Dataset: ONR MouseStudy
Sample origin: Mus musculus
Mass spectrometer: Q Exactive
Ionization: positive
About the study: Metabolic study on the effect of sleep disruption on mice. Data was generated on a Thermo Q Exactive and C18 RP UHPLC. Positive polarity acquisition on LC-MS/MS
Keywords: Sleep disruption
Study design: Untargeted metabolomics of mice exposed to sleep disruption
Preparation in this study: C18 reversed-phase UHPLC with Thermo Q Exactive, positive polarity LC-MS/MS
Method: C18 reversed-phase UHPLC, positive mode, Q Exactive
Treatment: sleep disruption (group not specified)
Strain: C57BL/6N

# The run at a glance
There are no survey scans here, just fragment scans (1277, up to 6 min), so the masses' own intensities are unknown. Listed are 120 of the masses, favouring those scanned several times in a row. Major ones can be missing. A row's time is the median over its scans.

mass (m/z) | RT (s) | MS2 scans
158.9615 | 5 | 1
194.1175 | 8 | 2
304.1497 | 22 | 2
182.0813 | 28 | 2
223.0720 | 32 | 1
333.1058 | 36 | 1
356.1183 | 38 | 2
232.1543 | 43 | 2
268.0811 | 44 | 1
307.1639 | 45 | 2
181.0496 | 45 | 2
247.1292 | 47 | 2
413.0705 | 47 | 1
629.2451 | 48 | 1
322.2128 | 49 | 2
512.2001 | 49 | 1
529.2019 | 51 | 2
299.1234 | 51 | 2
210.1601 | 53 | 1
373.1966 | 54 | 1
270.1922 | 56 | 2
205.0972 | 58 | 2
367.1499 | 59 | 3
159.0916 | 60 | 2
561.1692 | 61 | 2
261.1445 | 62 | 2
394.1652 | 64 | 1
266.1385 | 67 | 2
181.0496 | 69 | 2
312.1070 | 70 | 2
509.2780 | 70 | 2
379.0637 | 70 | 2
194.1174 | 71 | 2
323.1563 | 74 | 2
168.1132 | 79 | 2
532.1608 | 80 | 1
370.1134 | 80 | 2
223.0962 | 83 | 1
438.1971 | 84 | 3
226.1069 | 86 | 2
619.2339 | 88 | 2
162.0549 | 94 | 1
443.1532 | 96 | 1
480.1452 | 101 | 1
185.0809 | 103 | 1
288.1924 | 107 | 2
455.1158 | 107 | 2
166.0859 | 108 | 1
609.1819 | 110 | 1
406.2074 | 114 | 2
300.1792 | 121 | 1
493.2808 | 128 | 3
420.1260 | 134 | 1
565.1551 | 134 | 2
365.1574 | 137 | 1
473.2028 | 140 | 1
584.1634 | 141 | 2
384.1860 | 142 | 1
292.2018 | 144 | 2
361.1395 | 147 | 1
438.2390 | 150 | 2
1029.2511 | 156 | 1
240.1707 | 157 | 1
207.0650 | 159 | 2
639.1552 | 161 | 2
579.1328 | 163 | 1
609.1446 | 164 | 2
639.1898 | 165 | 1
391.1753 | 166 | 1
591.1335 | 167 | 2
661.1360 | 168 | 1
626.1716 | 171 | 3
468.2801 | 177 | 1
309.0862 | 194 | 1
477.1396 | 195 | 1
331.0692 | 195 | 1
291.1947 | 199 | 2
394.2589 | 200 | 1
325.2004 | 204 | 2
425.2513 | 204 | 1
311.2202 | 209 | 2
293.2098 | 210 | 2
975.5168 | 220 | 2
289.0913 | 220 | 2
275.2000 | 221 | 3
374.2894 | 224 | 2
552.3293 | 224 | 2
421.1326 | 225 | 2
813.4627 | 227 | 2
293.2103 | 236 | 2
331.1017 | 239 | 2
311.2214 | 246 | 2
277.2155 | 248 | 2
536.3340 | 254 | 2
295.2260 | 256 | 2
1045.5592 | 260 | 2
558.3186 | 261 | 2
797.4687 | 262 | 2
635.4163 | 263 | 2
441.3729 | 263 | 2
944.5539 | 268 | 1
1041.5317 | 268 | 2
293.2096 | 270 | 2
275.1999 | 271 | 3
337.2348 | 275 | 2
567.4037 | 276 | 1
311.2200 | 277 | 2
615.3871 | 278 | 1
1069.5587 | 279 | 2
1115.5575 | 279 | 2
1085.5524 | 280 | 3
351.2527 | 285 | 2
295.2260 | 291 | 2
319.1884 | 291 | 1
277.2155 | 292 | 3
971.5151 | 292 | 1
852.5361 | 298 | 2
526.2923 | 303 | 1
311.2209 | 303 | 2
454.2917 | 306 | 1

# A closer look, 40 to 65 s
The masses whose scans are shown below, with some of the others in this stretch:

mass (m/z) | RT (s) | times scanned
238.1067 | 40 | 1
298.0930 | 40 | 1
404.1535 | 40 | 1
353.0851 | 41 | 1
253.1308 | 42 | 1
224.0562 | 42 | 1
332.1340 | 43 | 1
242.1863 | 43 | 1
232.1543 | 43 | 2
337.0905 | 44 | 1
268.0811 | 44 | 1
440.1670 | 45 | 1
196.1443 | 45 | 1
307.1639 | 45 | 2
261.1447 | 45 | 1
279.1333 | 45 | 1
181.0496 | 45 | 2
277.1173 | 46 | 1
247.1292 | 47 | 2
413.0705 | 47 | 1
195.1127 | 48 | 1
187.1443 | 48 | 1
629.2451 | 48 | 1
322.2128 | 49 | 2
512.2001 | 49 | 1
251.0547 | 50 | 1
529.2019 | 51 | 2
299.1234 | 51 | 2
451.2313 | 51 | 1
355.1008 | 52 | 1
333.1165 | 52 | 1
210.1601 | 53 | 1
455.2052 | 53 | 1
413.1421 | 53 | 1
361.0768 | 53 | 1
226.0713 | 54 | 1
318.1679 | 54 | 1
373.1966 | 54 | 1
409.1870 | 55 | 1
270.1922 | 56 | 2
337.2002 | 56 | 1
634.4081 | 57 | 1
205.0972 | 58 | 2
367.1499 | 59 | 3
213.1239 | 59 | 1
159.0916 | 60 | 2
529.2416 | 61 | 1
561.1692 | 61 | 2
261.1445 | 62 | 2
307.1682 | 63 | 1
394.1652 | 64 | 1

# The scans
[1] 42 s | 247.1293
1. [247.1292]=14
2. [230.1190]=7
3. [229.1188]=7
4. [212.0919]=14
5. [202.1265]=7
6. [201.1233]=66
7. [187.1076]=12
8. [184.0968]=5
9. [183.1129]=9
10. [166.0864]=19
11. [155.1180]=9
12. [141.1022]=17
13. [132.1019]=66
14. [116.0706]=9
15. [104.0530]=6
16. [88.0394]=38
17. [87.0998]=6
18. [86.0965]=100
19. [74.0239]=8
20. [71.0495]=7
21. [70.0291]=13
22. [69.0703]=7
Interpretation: Ion formula C10H19N2O5+; adduct and structure open.
Assigned peaks:
- 69.0703 C5H9+ (C5H10N2O5 lost)
- 70.0291 C3H4NO+ (C7H15NO4 lost)
- 71.0495 C4H7O+ (C6H12N2O4 lost)
- 74.0239 C2H4NO2+ (C8H15NO3 lost)
- 86.0965 C5H12N+ (C5H7NO5 lost)
- 88.0394 C3H6NO2+ (C7H13NO3 lost)
- 116.0706 C5H10NO2+ (C5H9NO3 lost)
- 132.1019 C6H14NO2+ (C4H5NO3 lost)
- 141.1022 C7H13N2O+ (C3H6O4 lost)
- 155.1180 C8H15N2O+ (C2H4O4 lost)
- 166.0864 C9H12NO2+
- 183.1129 C9H15N2O2+ (CH2O2 + H2O lost)
- 184.0968 C9H14NO3+ (CH5NO2 lost)
- 187.1076 C8H15N2O3+ (C2H4O2 lost)
- 201.1233 C9H17N2O3+ (CH2O2 lost)
- 212.0919 C10H14NO4+ (H2O + NH3 lost)
- 229.1188 C10H17N2O4+ (H2O lost)
- 247.1292 C10H19N2O5+ (precursor)

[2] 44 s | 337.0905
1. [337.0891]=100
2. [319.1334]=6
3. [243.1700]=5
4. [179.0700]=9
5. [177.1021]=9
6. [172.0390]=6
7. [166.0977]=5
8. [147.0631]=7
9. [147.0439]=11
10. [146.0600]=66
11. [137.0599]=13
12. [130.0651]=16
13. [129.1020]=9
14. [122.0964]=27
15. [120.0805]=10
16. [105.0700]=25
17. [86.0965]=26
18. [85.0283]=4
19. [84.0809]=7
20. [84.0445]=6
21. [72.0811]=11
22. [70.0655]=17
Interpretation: Low-mass fragments fit 130.0651 C9H8N+, 122.0964 C8H12N+, 120.0805 C8H10N+, 105.0700 C8H9+, 86.0965 C5H12N+, 85.0283 C4H5O2+, 84.0809 C5H10N+, 84.0445 C4H6NO+, 72.0811 C4H10N+, 70.0655 C4H8N+. Often a marker: 130.0651 (indole methylene), 120.0805 (phenylalanine immonium), 86.0965 (leucine or isoleucine immonium); isomers are possible. Candidate ion formulas, none certain: C10H18N4O7P+, score 0.09. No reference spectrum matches.

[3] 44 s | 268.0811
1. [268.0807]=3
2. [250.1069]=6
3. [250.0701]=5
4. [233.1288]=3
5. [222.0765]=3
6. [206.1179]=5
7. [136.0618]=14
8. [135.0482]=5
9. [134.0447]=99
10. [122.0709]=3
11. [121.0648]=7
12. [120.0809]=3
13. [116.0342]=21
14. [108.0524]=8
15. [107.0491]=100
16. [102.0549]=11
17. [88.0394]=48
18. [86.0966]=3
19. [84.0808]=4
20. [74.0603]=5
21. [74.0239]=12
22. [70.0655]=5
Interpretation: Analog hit: Phenylacetylaspartic acid | O=C(O)CC(NC(=O)Cc1ccccc1)C(=O)O | [M+H]+ | delta +15.9949 | +O. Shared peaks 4, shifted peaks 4. Ion C12H14NO6+, neutral C12H13NO6. Probably an extra oxygen (hydroxylated or oxidized form); the site is not known. The formula is firmer than the structure.
Assigned peaks:
- 74.0239 C2H4NO2+ (C10H10O4 lost)
- 88.0394 C3H6NO2+ (C9H8O4 lost)
- 107.0491 C7H7O+ (C5H7NO5 lost)
- 116.0342 C4H6NO3+ (C8H8O3 lost)
- 134.0447 C4H8NO4+ (C8H6O2 lost)
- 222.0765 C11H12NO4+ (CH2O2 lost)
- 250.0701 C12H12NO5+ (H2O lost)
- 268.0807 C12H14NO6+ (precursor)

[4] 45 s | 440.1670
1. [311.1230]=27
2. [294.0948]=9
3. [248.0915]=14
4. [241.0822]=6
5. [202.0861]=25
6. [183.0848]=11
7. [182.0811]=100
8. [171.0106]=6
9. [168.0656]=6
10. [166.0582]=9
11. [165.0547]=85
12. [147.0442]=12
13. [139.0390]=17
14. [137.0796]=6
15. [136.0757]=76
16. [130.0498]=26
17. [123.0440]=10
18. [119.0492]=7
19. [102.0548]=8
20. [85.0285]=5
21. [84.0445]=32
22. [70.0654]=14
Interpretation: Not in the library, but it fragments like Glutamyltyrosine (NC(CCC(O)=NC(Cc1ccc(O)cc1)C(=O)O)C(=O)O) offset by +129.0426 = +C5H7NO3. 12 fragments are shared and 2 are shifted. Formula C19H25N3O9, [M+H]+. The scaffold is a hypothesis.
Assigned peaks:
- 84.0445 C4H6NO+
- 119.0492 C8H7O+
- 123.0440 C7H7O2+
- 130.0498 C5H8NO3+
- 136.0757 C8H10NO+
- 147.0442 C9H7O2+
- 165.0547 C9H9O3+
- 182.0811 C9H12NO3+
- 202.0861 C12H12NO2+
- 248.0915 C13H14NO4+ (C6H12N2O5 lost)
- 311.1230 C14H19N2O6+ (C5H7NO3 lost)

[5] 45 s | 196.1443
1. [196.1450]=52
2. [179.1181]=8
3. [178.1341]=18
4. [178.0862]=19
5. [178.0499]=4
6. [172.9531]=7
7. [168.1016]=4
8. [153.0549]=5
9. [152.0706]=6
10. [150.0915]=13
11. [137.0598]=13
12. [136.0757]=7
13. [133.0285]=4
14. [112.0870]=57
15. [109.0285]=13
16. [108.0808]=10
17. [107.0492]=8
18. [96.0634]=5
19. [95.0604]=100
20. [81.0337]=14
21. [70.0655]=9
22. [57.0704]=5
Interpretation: Likely formula C10H17N3O ([M+H]+, ion C10H18N3O+).
Assigned peaks:
- 57.0704 C4H9+ (C6H9N3O lost)
- 70.0655 C4H8N+ (C6H10N2O lost)
- 81.0337 C5H5O+ (C5H13N3 lost)
- 95.0604 C5H7N2+ (C5H11NO lost)
- 107.0492 C7H7O+ (C3H11N3 lost)
- 108.0808 C7H10N+ (C3H8N2O lost)
- 112.0870 C5H10N3+ (C5H8O lost)
- 136.0757 C8H10NO+ (C2H8N2 lost)
- 150.0915 C9H12NO+ (CH6N2 lost)
- 178.1341 C10H16N3+ (H2O lost)
- 179.1181 C10H15N2O+ (NH3 lost)
- 196.1450 C10H18N3O+ (precursor)

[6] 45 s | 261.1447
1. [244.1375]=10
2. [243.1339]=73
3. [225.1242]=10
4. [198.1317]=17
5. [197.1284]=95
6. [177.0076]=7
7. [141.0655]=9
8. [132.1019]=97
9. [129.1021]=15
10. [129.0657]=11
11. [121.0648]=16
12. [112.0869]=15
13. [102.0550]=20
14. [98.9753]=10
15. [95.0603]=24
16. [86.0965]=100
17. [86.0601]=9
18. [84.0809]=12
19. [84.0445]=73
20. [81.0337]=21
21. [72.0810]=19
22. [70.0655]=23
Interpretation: Likely formula C11H20N2O5 ([M+H]+, ion C11H21N2O5+).
Structure candidates for C11H20N2O5 [M+H]+, most likely first:
- Glu-Leu, CC(C)CC(NC(=O)C(N)CCC(=O)O)C(=O)O: 19%
- glutamylisoleucine, CCC(C)C(NC(=O)C(N)CCC(=O)O)C(=O)O: 10%
- something else: 71%
Assigned peaks:
- 70.0655 C4H8N+ (C7H13NO5 lost)
- 72.0810 C4H10N+ (C7H11NO5 lost)
- 81.0337 C5H5O+ (C6H16N2O4 lost)
- 84.0445 C4H6NO+ (C7H15NO4 lost)
- 84.0809 C5H10N+ (C6H11NO5 lost)
- 86.0601 C4H8NO+ (C7H13NO4 lost)
- 86.0965 C5H12N+ (C6H9NO5 lost)
- 95.0603 C5H7N2+ (C6H14O5 lost)
- 102.0550 C4H8NO2+ (C7H13NO3 lost)
- 121.0648 C8H9O+
- 129.0657 C5H9N2O2+ (C6H12O3 lost)
- 129.1021 C6H13N2O+ (C5H8O4 lost)
- 132.1019 C6H14NO2+ (C5H7NO3 lost)
- 141.0655 C6H9N2O2+ (C5H12O3 lost)
- 197.1284 C10H17N2O2+ (CH2O2 + H2O lost)
- 225.1242 C11H17N2O3+ (2 H2O lost)
- 243.1339 C11H19N2O4+ (H2O lost)

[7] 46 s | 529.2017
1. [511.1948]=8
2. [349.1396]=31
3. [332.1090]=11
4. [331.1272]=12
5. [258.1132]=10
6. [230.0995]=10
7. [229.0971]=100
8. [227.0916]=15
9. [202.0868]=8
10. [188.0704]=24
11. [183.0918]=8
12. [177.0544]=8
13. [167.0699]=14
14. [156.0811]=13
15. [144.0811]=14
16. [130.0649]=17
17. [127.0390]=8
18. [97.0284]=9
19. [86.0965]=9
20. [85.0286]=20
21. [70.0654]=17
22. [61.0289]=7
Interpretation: Likely formula C23H32N2O12 ([M+H]+, ion C23H33N2O12+).
Assigned peaks:
- 61.0289 C2H5O2+
- 70.0654 C4H8N+
- 85.0286 C4H5O2+
- 86.0965 C5H12N+
- 97.0284 C5H5O2+
- 127.0390 C6H7O3+
- 130.0649 C9H8N+
- 144.0811 C10H10N+
- 156.0811 C11H10N+
- 167.0699 C9H11O3+
- 177.0544 C10H9O3+
- 183.0918 C12H11N2+
- 188.0704 C11H10NO2+
- 202.0868 C12H12NO2+
- 227.0916 C11H15O5+
- 229.0971 C13H13N2O2+
- 258.1132 C15H16NO3+
- 331.1272 C17H19N2O5+ (C6H14O7 lost)
- 332.1090 C14H20O9+•
- 349.1396 C17H21N2O6+ (C6H12O6 lost)
- 511.1948 C23H31N2O11+ (H2O lost)

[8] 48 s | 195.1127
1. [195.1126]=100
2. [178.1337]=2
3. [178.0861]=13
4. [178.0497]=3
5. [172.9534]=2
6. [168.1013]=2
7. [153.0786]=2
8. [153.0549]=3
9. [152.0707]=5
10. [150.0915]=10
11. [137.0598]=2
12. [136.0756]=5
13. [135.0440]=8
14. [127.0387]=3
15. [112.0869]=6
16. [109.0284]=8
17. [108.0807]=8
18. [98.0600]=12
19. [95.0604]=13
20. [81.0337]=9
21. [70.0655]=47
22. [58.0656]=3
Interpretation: Ion formula C10H15N2O2+; adduct and structure open.
Structure candidates for C10H14N2O2 [M+H]+, most likely first:
- O=C1C2CCCN2C(=O)C2CCCN12: 39%
- N-(furan-2-ylmethyl)pyrrolidine-2-carboxamide, O=C(NCc1ccco1)C1CCCN1: 4%
- 1,7-diazacyclododeca-4,10-diene-2,8-dione, O=C1CC=CCNC(=O)CC=CCN1: 4%
- something else: 53%
Assigned peaks:
- 58.0656 C3H8N+ (C7H7NO2 lost)
- 70.0655 C4H8N+ (C6H7NO2 lost)
- 81.0337 C5H5O+ (C5H10N2O lost)
- 95.0604 C5H7N2+ (C5H8O2 lost)
- 98.0600 C5H8NO+ (C5H7NO lost)
- 108.0807 C7H10N+ (C3H5NO2 lost)
- 109.0284 C6H5O2+ (C4H10N2 lost)
- 135.0440 C8H7O2+ (C2H8N2 lost)
- 136.0756 C8H10NO+ (C2H5NO lost)
- 137.0598 C8H9O2+ (C2H6N2 lost)
- 150.0915 C9H12NO+ (CH3NO lost)
- 152.0707 C8H10NO2+ (C2H5N lost)
- 168.1013 C9H14NO2+ (HCN lost)
- 178.0861 C10H12NO2+ (NH3 lost)
- 195.1126 C10H15N2O2+ (precursor)

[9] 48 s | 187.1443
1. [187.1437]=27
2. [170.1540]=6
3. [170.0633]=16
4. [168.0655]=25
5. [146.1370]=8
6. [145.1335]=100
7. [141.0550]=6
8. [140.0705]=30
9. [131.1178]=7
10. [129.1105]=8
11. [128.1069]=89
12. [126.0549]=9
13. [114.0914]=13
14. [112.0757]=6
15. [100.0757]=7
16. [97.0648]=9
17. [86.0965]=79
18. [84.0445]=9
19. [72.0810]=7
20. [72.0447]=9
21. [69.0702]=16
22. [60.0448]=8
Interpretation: [M+H]+ of C9H18N2O2. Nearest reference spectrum N-(5-acetamidopentyl)acetamide, CC(=O)NCCCCCNC(C)=O; the fit is partial, so an isomer is as likely.
Assigned peaks:
- 60.0448 C2H6NO+ (C7H13NO lost)
- 69.0702 C5H9+ (C4H10N2O2 lost)
- 72.0447 C3H6NO+ (C6H13NO lost)
- 72.0810 C4H10N+ (C5H9NO2 lost)
- 84.0445 C4H6NO+ (C5H13NO lost)
- 86.0965 C5H12N+ (C4H7NO2 lost)
- 100.0757 C5H10NO+ (C4H9NO lost)
- 114.0914 C6H12NO+ (C3H7NO lost)
- 128.1069 C7H14NO+ (C2H5NO lost)
- 131.1178 C6H15N2O+ (C3H4O lost)
- 145.1335 C7H17N2O+ (C2H2O lost)
- 187.1437 C9H19N2O2+ (precursor)

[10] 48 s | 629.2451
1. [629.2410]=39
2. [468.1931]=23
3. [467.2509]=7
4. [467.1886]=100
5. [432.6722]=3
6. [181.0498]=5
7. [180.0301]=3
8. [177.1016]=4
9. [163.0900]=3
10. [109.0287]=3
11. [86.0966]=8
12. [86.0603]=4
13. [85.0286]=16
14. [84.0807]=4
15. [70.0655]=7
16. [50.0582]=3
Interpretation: Likely formula C27H42O15 ([M+Na]+, ion C27H42NaO15+).
Assigned peaks:
- 85.0286 C4H5O2+
- 181.0498 C9H9O4+
- 467.1886 C21H32NaO10+ (C6H10O5 lost)
- 467.2509 C21H39O11+ (C6H3NaO4 lost)
- 629.2410 C27H42NaO15+ (precursor)

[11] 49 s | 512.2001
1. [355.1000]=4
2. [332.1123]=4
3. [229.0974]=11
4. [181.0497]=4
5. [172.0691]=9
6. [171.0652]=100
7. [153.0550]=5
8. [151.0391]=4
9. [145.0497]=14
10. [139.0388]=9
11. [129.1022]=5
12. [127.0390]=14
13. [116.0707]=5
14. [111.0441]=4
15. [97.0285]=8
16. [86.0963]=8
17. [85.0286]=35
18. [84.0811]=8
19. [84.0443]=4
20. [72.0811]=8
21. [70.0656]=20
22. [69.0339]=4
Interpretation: Best ion formula, uncertain: C20H34NO14+.
Assigned peaks:
- 69.0339 C4H5O+
- 85.0286 C4H5O2+
- 97.0285 C5H5O2+
- 127.0390 C6H7O3+
- 139.0388 C7H7O3+
- 145.0497 C6H9O4+
- 151.0391 C8H7O3+
- 153.0550 C8H9O3+
- 171.0652 C8H11O4+
- 181.0497 C9H9O4+

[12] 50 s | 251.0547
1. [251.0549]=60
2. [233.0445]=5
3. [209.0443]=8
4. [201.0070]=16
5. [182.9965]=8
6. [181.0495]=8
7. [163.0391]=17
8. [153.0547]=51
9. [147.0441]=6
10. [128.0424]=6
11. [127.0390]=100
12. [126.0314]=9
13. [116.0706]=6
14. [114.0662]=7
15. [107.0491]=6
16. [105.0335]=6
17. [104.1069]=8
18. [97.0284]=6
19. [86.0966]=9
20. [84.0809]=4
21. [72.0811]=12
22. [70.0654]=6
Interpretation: Likely formula C12H10O6 ([M+H]+, ion C12H11O6+).
Structure candidates for C12H10O6 [M+H]+, most likely first:
- Diphlorethol, Oc1cc(O)cc(Oc2c(O)cc(O)cc2O)c1: 8%
- Oc1cc(O)cc(OOc2cc(O)cc(O)c2)c1 (in silico): 4%
- something else: 88%
Assigned peaks:
- 97.0284 C5H5O2+ (C7H6O4 lost)
- 105.0335 C7H5O+ (C5H6O5 lost)
- 107.0491 C7H7O+ (C5H4O5 lost)
- 127.0390 C6H7O3+ (C6H4O3 lost)
- 147.0441 C9H7O2+ (C3H4O4 lost)
- 153.0547 C8H9O3+ (C4H2O3 lost)
- 163.0391 C9H7O3+ (C3H4O3 lost)
- 181.0495 C9H9O4+ (C3H2O2 lost)
- 209.0443 C10H9O5+ (C2H2O lost)
- 233.0445 C12H9O5+ (H2O lost)
- 251.0549 C12H11O6+ (precursor)

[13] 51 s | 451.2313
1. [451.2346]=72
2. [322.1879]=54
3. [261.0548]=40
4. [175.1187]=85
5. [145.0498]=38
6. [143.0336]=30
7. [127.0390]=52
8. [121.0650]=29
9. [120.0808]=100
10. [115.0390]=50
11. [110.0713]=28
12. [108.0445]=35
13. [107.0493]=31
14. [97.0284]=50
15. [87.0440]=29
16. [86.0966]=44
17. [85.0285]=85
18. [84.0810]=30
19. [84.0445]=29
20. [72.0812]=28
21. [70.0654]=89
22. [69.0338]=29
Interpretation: Losses from the precursor: C5H7NO3 to 322.1879. Low-mass fragments fit 121.0650 C8H9O+, 120.0808 C8H10N+, 115.0390 C5H7O3+, 87.0440 C4H7O2+, 86.0966 C5H12N+, 85.0285 C4H5O2+, 84.0810 C5H10N+, 84.0445 C4H6NO+, 72.0812 C4H10N+, 70.0654 C4H8N+, 69.0338 C4H5O+. Often a marker: 120.0808 (phenylalanine immonium), 86.0966 (leucine or isoleucine immonium), 84.0810 (lysine or pipecolate immonium); isomers are possible. No formula scored well. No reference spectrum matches.

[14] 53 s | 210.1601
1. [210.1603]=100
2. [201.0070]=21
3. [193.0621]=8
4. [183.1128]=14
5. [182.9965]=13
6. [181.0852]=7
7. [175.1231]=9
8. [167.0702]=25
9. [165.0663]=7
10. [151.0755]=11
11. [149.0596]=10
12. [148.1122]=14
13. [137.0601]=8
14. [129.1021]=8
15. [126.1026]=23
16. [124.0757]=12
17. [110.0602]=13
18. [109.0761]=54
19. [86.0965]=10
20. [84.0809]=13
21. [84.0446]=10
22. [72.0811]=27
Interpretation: Best ion formula, uncertain: C11H20N3O+.
Assigned peaks:
- 72.0811 C4H10N+ (C7H10N2O lost)
- 84.0446 C4H6NO+ (C7H14N2 lost)
- 84.0809 C5H10N+ (C6H10N2O lost)
- 86.0965 C5H12N+ (C6H8N2O lost)
- 109.0761 C6H9N2+ (C5H11NO lost)
- 110.0602 C6H8NO+ (C5H12N2 lost)
- 124.0757 C7H10NO+ (C4H10N2 lost)
- 126.1026 C6H12N3+ (C5H8O lost)
- 129.1021 C6H13N2O+ (C5H7N lost)
- 148.1122 C10H14N+ (CH6N2O lost)
- 175.1231 C11H15N2+ (H2O + NH3 lost)
- 210.1603 C11H20N3O+ (precursor)

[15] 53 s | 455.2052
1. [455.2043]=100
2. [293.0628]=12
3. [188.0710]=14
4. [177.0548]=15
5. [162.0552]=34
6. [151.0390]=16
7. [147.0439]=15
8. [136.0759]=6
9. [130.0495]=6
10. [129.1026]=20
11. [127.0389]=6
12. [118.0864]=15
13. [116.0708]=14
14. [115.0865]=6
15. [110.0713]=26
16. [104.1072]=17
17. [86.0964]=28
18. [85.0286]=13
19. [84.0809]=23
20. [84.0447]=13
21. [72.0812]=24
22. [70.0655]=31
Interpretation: Low-mass fragments fit 130.0495 C5H8NO3+, 129.1026 C6H13N2O+, 118.0864 C5H12NO2+, 116.0708 C5H10NO2+, 115.0865 C5H11N2O+, 104.1072 C5H14NO+, 86.0964 C5H12N+, 85.0286 C4H5O2+, 84.0809 C5H10N+, 84.0447 C4H6NO+, 72.0812 C4H10N+, 70.0655 C4H8N+. Often a marker: 104.1072 (choline), 86.0964 (leucine or isoleucine immonium), 84.0809 (lysine or pipecolate immonium); isomers are possible. No formula scored well. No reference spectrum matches.

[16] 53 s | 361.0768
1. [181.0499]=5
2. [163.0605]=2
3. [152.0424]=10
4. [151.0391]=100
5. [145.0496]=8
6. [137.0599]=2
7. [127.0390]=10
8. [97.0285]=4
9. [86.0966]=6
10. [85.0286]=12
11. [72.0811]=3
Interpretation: Low-mass fragments fit 86.0966 C5H12N+, 85.0286 C4H5O2+. Candidate ion formulas, none certain: C15H13N4O7+, score 0.08. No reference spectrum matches.

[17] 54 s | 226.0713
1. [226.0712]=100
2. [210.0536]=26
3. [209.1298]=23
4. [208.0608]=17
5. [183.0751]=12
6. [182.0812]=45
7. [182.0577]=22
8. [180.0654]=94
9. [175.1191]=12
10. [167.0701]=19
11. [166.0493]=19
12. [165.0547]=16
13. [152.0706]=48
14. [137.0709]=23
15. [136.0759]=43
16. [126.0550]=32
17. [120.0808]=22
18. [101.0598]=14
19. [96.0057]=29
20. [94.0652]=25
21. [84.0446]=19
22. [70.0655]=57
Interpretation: Likely formula C10H11NO5 ([M+H]+, ion C10H12NO5+).
Structure candidates for C10H11NO5 [M+H]+, most likely first:
- 4-Amino-4-deoxyprephenic acid, NC1C=CC(CC(=O)C(=O)O)(C(=O)O)C=C1: 10%
- something else: 90%
Assigned peaks:
- 70.0655 C4H8N+ (C6H4O5 lost)
- 84.0446 C4H6NO+ (C6H6O4 lost)
- 94.0652 C6H8N+ (C4H4O5 lost)
- 101.0598 C5H9O2+ (C5H3NO3 lost)
- 120.0808 C8H10N+ (C2H2O5 lost)
- 126.0550 C6H8NO2+ (C4H4O3 lost)
- 136.0759 C8H10NO+ (C2H2O4 lost)
- 152.0706 C8H10NO2+ (C2H2O3 lost)
- 165.0547 C9H9O3+ (CH3NO2 lost)
- 166.0493 C8H8NO3+ (C2H4O2 lost)
- 167.0701 C9H11O3+ (CHNO2 lost)
- 180.0654 C9H10NO3+ (CH2O2 lost)
- 182.0577 C9H10O4+•
- 182.0812 C9H12NO3+ (CO2 lost)
- 208.0608 C10H10NO4+ (H2O lost)
- 210.0536 C10H10O5+•
- 226.0712 C10H12NO5+ (precursor)

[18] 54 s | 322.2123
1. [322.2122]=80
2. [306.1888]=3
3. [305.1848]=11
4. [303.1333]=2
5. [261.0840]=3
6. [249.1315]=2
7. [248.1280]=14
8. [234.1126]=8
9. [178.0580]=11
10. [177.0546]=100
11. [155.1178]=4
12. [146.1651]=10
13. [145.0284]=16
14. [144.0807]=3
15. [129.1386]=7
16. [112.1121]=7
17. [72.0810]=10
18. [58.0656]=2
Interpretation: Likely formula C17H27N3O3 ([M+H]+, ion C17H28N3O3+). Likely class: Phenols.
Assigned peaks:
- 72.0810 C4H10N+
- 112.1121 C7H14N+
- 129.1386 C7H17N2+ (C10H11NO3 lost)
- 145.0284 C9H5O2+
- 146.1651 C7H20N3+ (C10H8O3 lost)
- 155.1178 C8H15N2O+ (C9H13NO2 lost)
- 177.0546 C10H9O3+ (C7H19N3 lost)
- 234.1126 C13H16NO3+ (C4H12N2 lost)
- 248.1280 C14H18NO3+ (C3H10N2 lost)
- 305.1848 C17H25N2O3+ (NH3 lost)
- 322.2122 C17H28N3O3+ (precursor)

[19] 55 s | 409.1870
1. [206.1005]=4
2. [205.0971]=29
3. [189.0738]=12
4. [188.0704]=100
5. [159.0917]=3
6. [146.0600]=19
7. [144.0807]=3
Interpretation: Ion formula C22H25N4O4+; adduct and structure open. Likely class: Indoles and derivatives.
Assigned peaks:
- 146.0600 C9H8NO+
- 188.0704 C11H10NO2+
- 205.0971 C11H13N2O2+

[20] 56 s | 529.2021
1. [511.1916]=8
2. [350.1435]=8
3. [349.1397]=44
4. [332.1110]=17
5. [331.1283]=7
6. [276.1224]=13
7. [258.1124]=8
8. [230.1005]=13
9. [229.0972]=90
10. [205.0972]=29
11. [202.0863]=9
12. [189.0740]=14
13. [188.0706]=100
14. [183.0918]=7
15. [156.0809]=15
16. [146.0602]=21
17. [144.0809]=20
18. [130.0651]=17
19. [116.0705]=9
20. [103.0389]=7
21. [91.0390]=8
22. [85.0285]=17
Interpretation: Likely formula C23H32N2O12 ([M+H]+, ion C23H33N2O12+).
Assigned peaks:
- 85.0285 C4H5O2+
- 91.0390 C3H7O3+
- 103.0389 C4H7O3+
- 116.0705 C5H10NO2+
- 130.0651 C9H8N+
- 144.0809 C10H10N+
- 146.0602 C9H8NO+
- 156.0809 C11H10N+
- 183.0918 C12H11N2+
- 188.0706 C11H10NO2+
- 202.0863 C12H12NO2+
- 205.0972 C11H13N2O2+
- 229.0972 C13H13N2O2+
- 258.1124 C15H16NO3+
- 276.1224 C15H18NO4+
- 331.1283 C17H19N2O5+ (C6H14O7 lost)
- 332.1110 C17H18NO6+ (C6H15NO6 lost)
- 349.1397 C17H21N2O6+ (C6H12O6 lost)
- 511.1916 C23H31N2O11+ (H2O lost)

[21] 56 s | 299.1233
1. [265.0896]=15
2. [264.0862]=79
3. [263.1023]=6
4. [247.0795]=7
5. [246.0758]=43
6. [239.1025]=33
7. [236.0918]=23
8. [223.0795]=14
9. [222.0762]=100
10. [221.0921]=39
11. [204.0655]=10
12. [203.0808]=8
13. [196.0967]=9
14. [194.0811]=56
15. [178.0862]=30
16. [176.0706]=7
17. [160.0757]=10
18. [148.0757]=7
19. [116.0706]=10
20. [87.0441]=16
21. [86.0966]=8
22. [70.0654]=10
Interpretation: Best ion formula, uncertain: C13H19N2O6+.
Structure candidates for C13H15NO6 [M+NH4]+, most likely first:
- O=C(O)CCc1cc(O)c2n(c1=O)C(C(=O)O)CCC2: 16%
- something else: 84%
Assigned peaks:
- 70.0654 C4H8N+
- 86.0966 C5H12N+
- 87.0441 C4H7O2+
- 116.0706 C5H10NO2+ (C8H9NO4 lost)
- 148.0757 C9H10NO+ (C4H9NO5 lost)
- 160.0757 C10H10NO+ (C3H9NO5 lost)
- 176.0706 C10H10NO2+ (C3H9NO4 lost)
- 178.0862 C10H12NO2+ (C3H7NO4 lost)
- 194.0811 C10H12NO3+ (C3H7NO3 lost)
- 196.0967 C10H14NO3+ (C3H5NO3 lost)
- 203.0808 C11H11N2O2+
- 204.0655 C11H10NO3+
- 221.0921 C11H13N2O3+ (C2H6O3 lost)
- 222.0762 C11H12NO4+ (C2H7NO2 lost)
- 236.0918 C12H14NO4+ (CH5NO2 lost)
- 239.1025 C11H15N2O4+ (C2H4O2 lost)
- 246.0758 C13H12NO4+ (2 H2O + NH3 lost)
- 263.1023 C13H15N2O4+ (2 H2O lost)
- 264.0862 C13H14NO5+ (H2O + NH3 lost)

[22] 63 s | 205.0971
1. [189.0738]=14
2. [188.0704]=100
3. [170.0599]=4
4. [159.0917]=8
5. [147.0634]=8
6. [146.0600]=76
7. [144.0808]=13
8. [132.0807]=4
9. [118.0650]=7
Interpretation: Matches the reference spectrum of Tryptophan. Formula C11H12N2O2, ion [M+H]+, structure NC(Cc1c[nH]c2ccccc12)C(=O)O. The spectrum does not separate it from O=C(O)CNCc1c[nH]c2ccccc12.
Assigned peaks:
- 118.0650 C8H8N+ (C3H5NO2 lost)
- 132.0807 C9H10N+ (C2H3NO2 lost)
- 144.0808 C10H10N+ (CH3NO2 lost)
- 146.0600 C9H8NO+ (C2H5NO lost)
- 159.0917 C10H11N2+ (CH2O2 lost)
- 170.0599 C11H8NO+ (H2O + NH3 lost)
- 188.0704 C11H10NO2+ (NH3 lost)

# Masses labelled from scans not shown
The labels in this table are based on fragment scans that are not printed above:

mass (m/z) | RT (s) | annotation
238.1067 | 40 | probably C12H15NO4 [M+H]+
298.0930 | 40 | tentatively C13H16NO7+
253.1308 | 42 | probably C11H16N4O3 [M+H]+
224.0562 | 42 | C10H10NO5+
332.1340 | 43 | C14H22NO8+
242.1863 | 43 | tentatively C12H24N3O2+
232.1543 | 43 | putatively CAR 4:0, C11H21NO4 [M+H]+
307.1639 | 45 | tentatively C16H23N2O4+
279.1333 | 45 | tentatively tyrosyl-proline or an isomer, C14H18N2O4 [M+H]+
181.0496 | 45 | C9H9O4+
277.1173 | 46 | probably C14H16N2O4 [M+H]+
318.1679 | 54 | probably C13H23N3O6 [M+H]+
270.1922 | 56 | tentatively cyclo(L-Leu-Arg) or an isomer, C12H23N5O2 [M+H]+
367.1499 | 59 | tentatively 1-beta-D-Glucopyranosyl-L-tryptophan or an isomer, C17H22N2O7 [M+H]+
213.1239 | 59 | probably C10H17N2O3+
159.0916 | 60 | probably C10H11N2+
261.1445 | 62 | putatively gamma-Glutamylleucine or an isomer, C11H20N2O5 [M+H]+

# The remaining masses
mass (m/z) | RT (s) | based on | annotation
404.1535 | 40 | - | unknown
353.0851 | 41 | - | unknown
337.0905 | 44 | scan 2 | unknown
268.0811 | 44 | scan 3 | probably C12H13NO6 [M+H]+
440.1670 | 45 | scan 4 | probably C19H25N3O9 [M+H]+
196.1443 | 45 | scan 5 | probably C10H17N3O [M+H]+
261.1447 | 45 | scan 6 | probably C11H20N2O5 [M+H]+
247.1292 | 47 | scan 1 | C10H19N2O5+
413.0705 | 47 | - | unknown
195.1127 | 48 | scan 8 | C10H15N2O2+
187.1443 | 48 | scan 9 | tentatively N-(5-acetamidopentyl)acetamide or an isomer, C9H18N2O2 [M+H]+
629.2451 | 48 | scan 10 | probably C27H42O15 [M+Na]+
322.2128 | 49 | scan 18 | probably C17H27N3O3 [M+H]+
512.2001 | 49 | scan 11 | tentatively C20H34NO14+
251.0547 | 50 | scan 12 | probably C12H10O6 [M+H]+
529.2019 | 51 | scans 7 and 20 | probably C23H32N2O12 [M+H]+
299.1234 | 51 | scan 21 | tentatively C13H19N2O6+
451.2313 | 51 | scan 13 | unknown
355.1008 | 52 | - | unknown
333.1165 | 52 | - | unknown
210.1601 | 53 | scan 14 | tentatively C11H20N3O+
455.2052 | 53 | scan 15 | unknown
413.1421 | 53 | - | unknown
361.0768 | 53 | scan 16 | unknown
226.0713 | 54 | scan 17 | probably C10H11NO5 [M+H]+
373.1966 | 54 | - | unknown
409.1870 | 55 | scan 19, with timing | probably [2M+H]+ of the molecule that gives 205.0972 (putatively Tryptophan or an isomer)
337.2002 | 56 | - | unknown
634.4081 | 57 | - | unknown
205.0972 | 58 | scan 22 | putatively Tryptophan or an isomer, C11H12N2O2 [M+H]+
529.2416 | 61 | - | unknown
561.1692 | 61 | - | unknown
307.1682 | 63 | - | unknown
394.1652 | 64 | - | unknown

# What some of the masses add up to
- At 58 s, 2 masses probably come from one molecule, putatively Tryptophan or an isomer (C11H12N2O2): 205.0972 [M+H]+ and 409.1870 [2M+H]+.